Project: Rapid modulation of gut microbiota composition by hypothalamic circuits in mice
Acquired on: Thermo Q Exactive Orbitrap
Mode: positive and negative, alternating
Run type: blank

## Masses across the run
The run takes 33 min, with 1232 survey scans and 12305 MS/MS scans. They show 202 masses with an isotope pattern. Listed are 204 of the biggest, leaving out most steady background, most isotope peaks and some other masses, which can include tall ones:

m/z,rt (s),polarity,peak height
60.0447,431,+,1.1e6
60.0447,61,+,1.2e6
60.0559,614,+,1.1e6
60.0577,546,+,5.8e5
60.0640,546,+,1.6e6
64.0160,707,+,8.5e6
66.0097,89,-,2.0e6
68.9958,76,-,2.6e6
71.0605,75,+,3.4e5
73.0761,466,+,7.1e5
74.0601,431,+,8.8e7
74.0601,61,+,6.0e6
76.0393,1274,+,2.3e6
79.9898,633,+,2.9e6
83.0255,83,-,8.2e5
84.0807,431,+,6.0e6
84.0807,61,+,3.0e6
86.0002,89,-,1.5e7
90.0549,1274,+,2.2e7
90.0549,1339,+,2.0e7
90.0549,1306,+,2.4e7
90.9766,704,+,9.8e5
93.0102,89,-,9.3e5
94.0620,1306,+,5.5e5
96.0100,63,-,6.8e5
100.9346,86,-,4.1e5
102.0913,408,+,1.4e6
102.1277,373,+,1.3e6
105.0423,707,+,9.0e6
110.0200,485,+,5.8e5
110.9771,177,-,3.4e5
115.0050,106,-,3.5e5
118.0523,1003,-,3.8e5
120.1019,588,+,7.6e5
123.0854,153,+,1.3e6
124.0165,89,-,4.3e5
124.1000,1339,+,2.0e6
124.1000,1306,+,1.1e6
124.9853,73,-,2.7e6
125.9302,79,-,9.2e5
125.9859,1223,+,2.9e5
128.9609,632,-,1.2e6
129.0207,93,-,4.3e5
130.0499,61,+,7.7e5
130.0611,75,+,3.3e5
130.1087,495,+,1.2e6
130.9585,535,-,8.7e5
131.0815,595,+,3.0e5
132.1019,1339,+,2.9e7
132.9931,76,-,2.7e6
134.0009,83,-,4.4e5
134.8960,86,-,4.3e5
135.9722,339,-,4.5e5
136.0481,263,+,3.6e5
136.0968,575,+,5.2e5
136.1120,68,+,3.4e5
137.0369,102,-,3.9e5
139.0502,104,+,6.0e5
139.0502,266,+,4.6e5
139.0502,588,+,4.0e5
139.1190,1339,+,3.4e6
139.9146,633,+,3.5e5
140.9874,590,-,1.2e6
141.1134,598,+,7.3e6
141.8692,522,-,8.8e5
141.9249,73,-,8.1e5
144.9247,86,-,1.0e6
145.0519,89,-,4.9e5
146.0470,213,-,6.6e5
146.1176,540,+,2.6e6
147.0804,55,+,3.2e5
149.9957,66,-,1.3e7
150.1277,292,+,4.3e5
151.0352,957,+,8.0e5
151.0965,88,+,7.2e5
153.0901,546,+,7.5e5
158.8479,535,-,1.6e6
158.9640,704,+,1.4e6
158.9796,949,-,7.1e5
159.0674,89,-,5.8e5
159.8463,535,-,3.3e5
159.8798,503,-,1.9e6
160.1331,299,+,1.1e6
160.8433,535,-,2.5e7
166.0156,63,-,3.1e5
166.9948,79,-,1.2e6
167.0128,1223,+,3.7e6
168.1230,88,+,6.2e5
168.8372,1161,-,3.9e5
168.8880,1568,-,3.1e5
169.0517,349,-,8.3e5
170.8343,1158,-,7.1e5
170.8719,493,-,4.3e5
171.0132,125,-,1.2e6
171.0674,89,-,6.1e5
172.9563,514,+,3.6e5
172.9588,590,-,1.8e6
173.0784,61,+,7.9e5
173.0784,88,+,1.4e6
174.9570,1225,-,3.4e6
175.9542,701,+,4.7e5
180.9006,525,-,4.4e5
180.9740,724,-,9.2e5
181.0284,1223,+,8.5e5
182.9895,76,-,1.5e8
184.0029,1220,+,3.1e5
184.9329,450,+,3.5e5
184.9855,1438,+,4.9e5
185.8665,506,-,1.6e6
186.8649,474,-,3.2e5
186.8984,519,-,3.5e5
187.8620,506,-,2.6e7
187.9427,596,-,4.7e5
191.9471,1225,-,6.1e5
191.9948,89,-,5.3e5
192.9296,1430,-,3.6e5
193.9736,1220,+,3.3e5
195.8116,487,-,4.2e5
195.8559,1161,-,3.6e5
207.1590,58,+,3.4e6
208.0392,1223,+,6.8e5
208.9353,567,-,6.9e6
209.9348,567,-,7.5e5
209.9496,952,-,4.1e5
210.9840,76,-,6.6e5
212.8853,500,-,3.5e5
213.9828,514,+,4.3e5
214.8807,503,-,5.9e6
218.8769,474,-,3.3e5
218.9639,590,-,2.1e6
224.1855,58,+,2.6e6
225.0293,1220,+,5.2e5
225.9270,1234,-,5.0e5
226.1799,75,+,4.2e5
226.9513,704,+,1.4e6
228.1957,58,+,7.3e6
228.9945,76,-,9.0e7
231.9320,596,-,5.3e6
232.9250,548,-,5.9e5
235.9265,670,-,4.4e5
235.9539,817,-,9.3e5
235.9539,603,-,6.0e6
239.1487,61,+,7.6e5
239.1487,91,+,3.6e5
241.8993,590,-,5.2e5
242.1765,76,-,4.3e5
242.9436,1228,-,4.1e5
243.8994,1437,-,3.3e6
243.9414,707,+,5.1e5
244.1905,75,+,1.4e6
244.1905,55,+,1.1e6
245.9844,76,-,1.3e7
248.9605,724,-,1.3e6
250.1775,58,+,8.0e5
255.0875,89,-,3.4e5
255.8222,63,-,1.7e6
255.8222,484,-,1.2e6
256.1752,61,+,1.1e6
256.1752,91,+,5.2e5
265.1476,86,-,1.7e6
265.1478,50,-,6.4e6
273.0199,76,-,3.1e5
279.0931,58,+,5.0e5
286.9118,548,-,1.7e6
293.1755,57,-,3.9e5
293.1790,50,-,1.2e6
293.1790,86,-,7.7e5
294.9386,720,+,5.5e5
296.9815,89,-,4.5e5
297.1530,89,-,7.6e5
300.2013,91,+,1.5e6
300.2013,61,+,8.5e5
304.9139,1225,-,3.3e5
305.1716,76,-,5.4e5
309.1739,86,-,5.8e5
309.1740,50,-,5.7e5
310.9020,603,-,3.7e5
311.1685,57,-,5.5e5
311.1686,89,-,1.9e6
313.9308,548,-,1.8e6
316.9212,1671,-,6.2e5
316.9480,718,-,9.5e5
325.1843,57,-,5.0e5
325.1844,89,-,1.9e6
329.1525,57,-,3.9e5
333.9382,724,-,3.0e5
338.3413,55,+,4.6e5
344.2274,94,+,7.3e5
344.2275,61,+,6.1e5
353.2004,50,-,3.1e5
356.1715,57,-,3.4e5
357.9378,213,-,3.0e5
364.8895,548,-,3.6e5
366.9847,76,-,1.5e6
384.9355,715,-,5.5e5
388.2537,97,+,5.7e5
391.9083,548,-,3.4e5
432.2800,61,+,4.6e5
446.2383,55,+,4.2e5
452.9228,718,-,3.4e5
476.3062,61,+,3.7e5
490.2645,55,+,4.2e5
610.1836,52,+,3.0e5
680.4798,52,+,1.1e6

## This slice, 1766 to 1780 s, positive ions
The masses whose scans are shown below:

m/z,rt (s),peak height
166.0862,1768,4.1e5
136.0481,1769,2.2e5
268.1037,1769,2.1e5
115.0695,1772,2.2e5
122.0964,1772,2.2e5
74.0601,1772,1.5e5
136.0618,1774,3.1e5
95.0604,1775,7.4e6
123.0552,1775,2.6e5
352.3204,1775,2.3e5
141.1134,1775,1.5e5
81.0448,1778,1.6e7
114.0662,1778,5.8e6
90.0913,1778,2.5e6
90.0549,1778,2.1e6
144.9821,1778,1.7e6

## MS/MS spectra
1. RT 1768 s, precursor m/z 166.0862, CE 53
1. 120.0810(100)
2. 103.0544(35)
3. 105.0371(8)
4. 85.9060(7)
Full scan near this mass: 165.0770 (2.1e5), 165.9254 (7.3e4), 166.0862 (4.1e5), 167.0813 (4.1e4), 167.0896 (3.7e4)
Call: Likely formula C9H11NO2 ([M+H]+, ion C9H12NO2+).
Candidates for C9H11NO2 [M+H]+, with the chance of each:
- Phenylalanine, NC(Cc1ccccc1)C(=O)O 26%
- Atrolactamide, CC(O)(C(N)=O)c1ccccc1 3%
- other 71%
Annotated peaks:
- 120.0810 C8H10N+ (CH2O2 lost)
- 103.0544 C8H7+ (CH5NO2 lost)

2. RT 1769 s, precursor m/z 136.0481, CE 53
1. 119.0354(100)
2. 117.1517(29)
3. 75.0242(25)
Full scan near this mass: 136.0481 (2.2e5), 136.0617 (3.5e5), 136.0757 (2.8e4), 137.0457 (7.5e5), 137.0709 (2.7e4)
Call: Ion formula C4H7N3NaO+; adduct and structure open. Another ion of the same compound would help confirm this. The spectrum may be mixed.

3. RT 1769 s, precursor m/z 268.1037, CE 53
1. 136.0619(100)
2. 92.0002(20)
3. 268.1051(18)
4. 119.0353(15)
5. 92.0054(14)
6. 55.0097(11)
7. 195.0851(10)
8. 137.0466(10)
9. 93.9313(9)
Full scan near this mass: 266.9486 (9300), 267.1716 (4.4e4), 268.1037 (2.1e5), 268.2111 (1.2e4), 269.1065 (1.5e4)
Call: [M+H]+ of C10H13N5O4, probably Adenosine, Nc1ncnc2c1ncn2C1OC(CO)C(O)C1O. Likely class: Purine nucleosides.
Candidates for C10H13N5O4 [M+H]+, with the chance of each:
- Adenosine, Nc1ncnc2c1ncn2C1OC(CO)C(O)C1O 81%
- other 19%
Annotated peaks:
- 268.1051 C10H14N5O4+ precursor
- 137.0466 C5H5N4O+ (C5H9NO3 lost)
- 136.0619 C5H6N5+ protonated adenine
- 119.0353 C5H3N4+ (C5H11NO4 lost)
- 92.0002 C4N2O+•

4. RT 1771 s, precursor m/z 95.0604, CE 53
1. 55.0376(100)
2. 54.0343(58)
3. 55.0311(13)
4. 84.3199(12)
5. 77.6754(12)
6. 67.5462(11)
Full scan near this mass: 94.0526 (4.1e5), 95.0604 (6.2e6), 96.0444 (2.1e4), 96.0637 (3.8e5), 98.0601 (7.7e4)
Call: Ion formula C5H7N2+; adduct and structure open. Some main peaks are unassigned, so the spectrum may be mixed.

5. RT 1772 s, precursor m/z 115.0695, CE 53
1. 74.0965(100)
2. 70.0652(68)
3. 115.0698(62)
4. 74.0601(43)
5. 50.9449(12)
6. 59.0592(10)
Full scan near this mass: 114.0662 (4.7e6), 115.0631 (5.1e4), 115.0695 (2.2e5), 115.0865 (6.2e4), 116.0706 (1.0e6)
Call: Tentative composition C4H8N3O+. What was isolated is the M+1 isotope of that ion.

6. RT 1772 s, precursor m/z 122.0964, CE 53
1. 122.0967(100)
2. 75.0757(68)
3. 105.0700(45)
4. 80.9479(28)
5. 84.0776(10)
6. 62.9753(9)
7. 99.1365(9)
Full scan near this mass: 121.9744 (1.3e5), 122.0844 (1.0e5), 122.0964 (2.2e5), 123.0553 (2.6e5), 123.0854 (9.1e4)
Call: Ion formula C8H12N+; adduct and structure open. The spectrum may be mixed.

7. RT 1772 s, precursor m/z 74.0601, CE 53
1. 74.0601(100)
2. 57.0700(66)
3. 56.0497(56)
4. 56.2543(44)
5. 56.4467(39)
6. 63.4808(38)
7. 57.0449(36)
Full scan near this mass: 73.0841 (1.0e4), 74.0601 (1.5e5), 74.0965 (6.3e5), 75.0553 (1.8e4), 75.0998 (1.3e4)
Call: Likely formula C3H7NO ([M+H]+, ion C3H8NO+). The spectrum may be mixed.

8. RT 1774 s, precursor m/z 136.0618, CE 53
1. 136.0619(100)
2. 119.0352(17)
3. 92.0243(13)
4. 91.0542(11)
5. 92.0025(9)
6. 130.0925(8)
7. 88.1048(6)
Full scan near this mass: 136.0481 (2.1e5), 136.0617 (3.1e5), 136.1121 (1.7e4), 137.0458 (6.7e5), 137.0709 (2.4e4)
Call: Ion formula C5H6N5+; adduct and structure open.

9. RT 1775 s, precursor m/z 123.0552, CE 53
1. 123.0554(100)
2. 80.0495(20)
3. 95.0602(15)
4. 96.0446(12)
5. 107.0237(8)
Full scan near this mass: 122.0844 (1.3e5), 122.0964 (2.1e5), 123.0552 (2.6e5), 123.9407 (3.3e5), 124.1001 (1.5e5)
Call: Likely formula C6H6N2O ([M+H]+, ion C6H7N2O+).
Candidates for C6H6N2O [M+H]+, with the chance of each:
- Nicotinamide, NC(=O)c1cccnc1 26%
- Isonicotinamide, NC(=O)c1ccncc1 7%
- other 67%
Annotated peaks:
- 123.0554 C6H7N2O+ precursor
- 107.0237 C5H3N2O+ (CH4 lost)
- 96.0446 C5H6NO+ (HCN lost)
- 95.0602 C5H7N2+ (CO lost)
- 80.0495 C5H6N+ (HNCO lost)

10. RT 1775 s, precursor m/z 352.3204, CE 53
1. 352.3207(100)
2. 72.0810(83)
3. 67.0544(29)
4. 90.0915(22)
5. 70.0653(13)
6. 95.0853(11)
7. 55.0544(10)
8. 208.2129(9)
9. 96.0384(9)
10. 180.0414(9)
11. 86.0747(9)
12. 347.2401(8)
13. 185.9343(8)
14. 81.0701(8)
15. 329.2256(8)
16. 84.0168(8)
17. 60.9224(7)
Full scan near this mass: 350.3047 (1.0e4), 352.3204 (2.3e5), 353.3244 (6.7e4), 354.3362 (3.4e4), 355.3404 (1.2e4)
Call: [M+H]+ of C22H41NO2; a weak lead is 2-(dimethylamino)ethyl (9Z,12Z)-octadeca-9,12-dienoate, CCCCCC=CCC=CCCCCCCCC(=O)OCCN(C)C or something close to it.
Annotated peaks:
- 352.3207 C22H42NO2+ precursor
- 95.0853 C7H11+
- 90.0915 C4H12NO+
- 81.0701 C6H9+
- 72.0810 C4H10N+
- 70.0653 C4H8N+
- 67.0544 C5H7+
- 55.0544 C4H7+

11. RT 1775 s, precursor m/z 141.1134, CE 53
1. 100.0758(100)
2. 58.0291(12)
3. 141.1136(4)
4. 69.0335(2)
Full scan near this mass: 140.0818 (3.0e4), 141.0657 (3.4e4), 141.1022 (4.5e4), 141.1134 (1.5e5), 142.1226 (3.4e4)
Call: Tentative composition C6H13N4+.

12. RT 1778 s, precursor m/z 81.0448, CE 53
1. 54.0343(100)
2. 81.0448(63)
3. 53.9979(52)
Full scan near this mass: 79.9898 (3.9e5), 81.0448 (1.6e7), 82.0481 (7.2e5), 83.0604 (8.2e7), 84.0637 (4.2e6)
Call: Tentative composition C4H5N2+.
Candidates for C4H4N2 [M+H]+, with the chance of each:
- Pyrimidine, c1cncnc1 25%
- Pyrazine, c1cnccn1 8%
- Pyridazine, c1ccnnc1 3%
- other 64%
Annotated peaks:
- 81.0448 C4H5N2+ precursor
- 54.0343 C3H4N+ (HCN lost)

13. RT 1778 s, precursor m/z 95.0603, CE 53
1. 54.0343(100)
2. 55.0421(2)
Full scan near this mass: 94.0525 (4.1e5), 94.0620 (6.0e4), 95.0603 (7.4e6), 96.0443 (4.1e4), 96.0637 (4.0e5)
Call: Ion formula C5H7N2+; adduct and structure open.
Annotated peaks:
- 54.0343 C3H4N+ (C2H3N lost)

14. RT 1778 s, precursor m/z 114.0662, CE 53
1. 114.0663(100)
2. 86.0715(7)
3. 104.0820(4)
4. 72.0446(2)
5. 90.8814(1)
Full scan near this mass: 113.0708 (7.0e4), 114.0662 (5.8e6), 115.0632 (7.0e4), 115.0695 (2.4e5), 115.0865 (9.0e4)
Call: [M+H]+ of C4H7N3O, probably Creatinine, CN1CC(=O)NC1=N.
Candidates, with the chance of each:
- Creatinine, CN1CC(=O)NC1=N as [M+H]+ 71%
- Creatine, CN(CC(=O)O)C(=N)N as [M+H-H2O]+ 5%
- other 24%
Annotated peaks:
- 114.0663 C4H8N3O+ precursor
- 86.0715 C3H8N3+ (CO lost)
- 72.0446 C3H6NO+ (CH2N2 lost)

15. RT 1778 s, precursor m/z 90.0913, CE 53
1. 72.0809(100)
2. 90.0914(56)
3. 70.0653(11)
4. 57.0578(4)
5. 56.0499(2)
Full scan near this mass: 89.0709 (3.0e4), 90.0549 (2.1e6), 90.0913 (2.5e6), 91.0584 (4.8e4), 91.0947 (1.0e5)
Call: [M+H]+ of C4H11NO, probably Dimethylethanolamine, CN(C)CCO. Likely class: Organonitrogen compounds.
Candidates for C4H11NO [M+H]+, with the chance of each:
- Dimethylethanolamine, CN(C)CCO 77%
- other 23%
Annotated peaks:
- 90.0914 C4H12NO+ precursor
- 72.0809 C4H10N+ (H2O lost)

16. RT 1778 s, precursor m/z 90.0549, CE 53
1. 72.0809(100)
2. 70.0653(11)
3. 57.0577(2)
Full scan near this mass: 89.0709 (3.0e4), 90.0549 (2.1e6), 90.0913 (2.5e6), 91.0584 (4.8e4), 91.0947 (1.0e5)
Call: Ion formula C3H8NO2+; adduct and structure open. Some main peaks are unassigned, so the spectrum may be mixed. The spectrum may be mixed.

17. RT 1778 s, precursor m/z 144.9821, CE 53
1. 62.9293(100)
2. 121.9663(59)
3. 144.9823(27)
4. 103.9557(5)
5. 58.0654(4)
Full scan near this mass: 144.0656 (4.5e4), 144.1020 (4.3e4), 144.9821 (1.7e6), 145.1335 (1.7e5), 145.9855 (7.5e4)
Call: Reads as inorganic or metal-containing ion.

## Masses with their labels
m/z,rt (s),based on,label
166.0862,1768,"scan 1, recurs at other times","probably C9H11NO2 [M+H]+ (perhaps background, or a peak's tail)"
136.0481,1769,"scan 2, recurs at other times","probably C4H7N3NaO+ (the spectrum may be mixed) (perhaps background, or a peak's tail)"
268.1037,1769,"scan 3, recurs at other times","likely Adenosine, C10H13N5O4 [M+H]+ (perhaps background, or a peak's tail)"
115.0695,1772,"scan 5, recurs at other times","perhaps an isotope peak of C4H8N3O+ (perhaps background, or a peak's tail)"
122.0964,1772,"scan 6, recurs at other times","probably C8H12N+ (the spectrum may be mixed) (perhaps background, or a peak's tail)"
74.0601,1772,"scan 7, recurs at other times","probably C3H7NO [M+H]+ (the spectrum may be mixed) (perhaps background, or a peak's tail)"
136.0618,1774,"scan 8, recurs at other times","probably C5H6N5+ (perhaps background, or a peak's tail)"
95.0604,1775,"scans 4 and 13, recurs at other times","probably C5H7N2+ (the spectrum may be mixed) (perhaps background, or a peak's tail)"
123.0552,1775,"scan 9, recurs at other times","probably C6H6N2O [M+H]+ (perhaps background, or a peak's tail)"
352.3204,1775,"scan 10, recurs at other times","tentatively 2-(dimethylamino)ethyl (9Z,12Z)-octadeca-9,12-dienoate or an isomer, C22H41NO2 [M+H]+ (perhaps background, or a peak's tail)"
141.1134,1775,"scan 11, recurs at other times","tentatively C6H13N4+ (perhaps background, or a peak's tail)"
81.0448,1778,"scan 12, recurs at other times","tentatively C4H5N2+ (perhaps background, or a peak's tail)"
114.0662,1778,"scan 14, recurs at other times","likely Creatinine, C4H7N3O [M+H]+ (perhaps background, or a peak's tail)"
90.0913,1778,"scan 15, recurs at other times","likely Dimethylethanolamine, C4H11NO [M+H]+ (perhaps background, or a peak's tail)"
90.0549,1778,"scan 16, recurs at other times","probably C3H8NO2+ (the spectrum may be mixed) (perhaps background, or a peak's tail)"
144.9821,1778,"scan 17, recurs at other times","probably an inorganic or metal-containing ion (perhaps background, or a peak's tail)"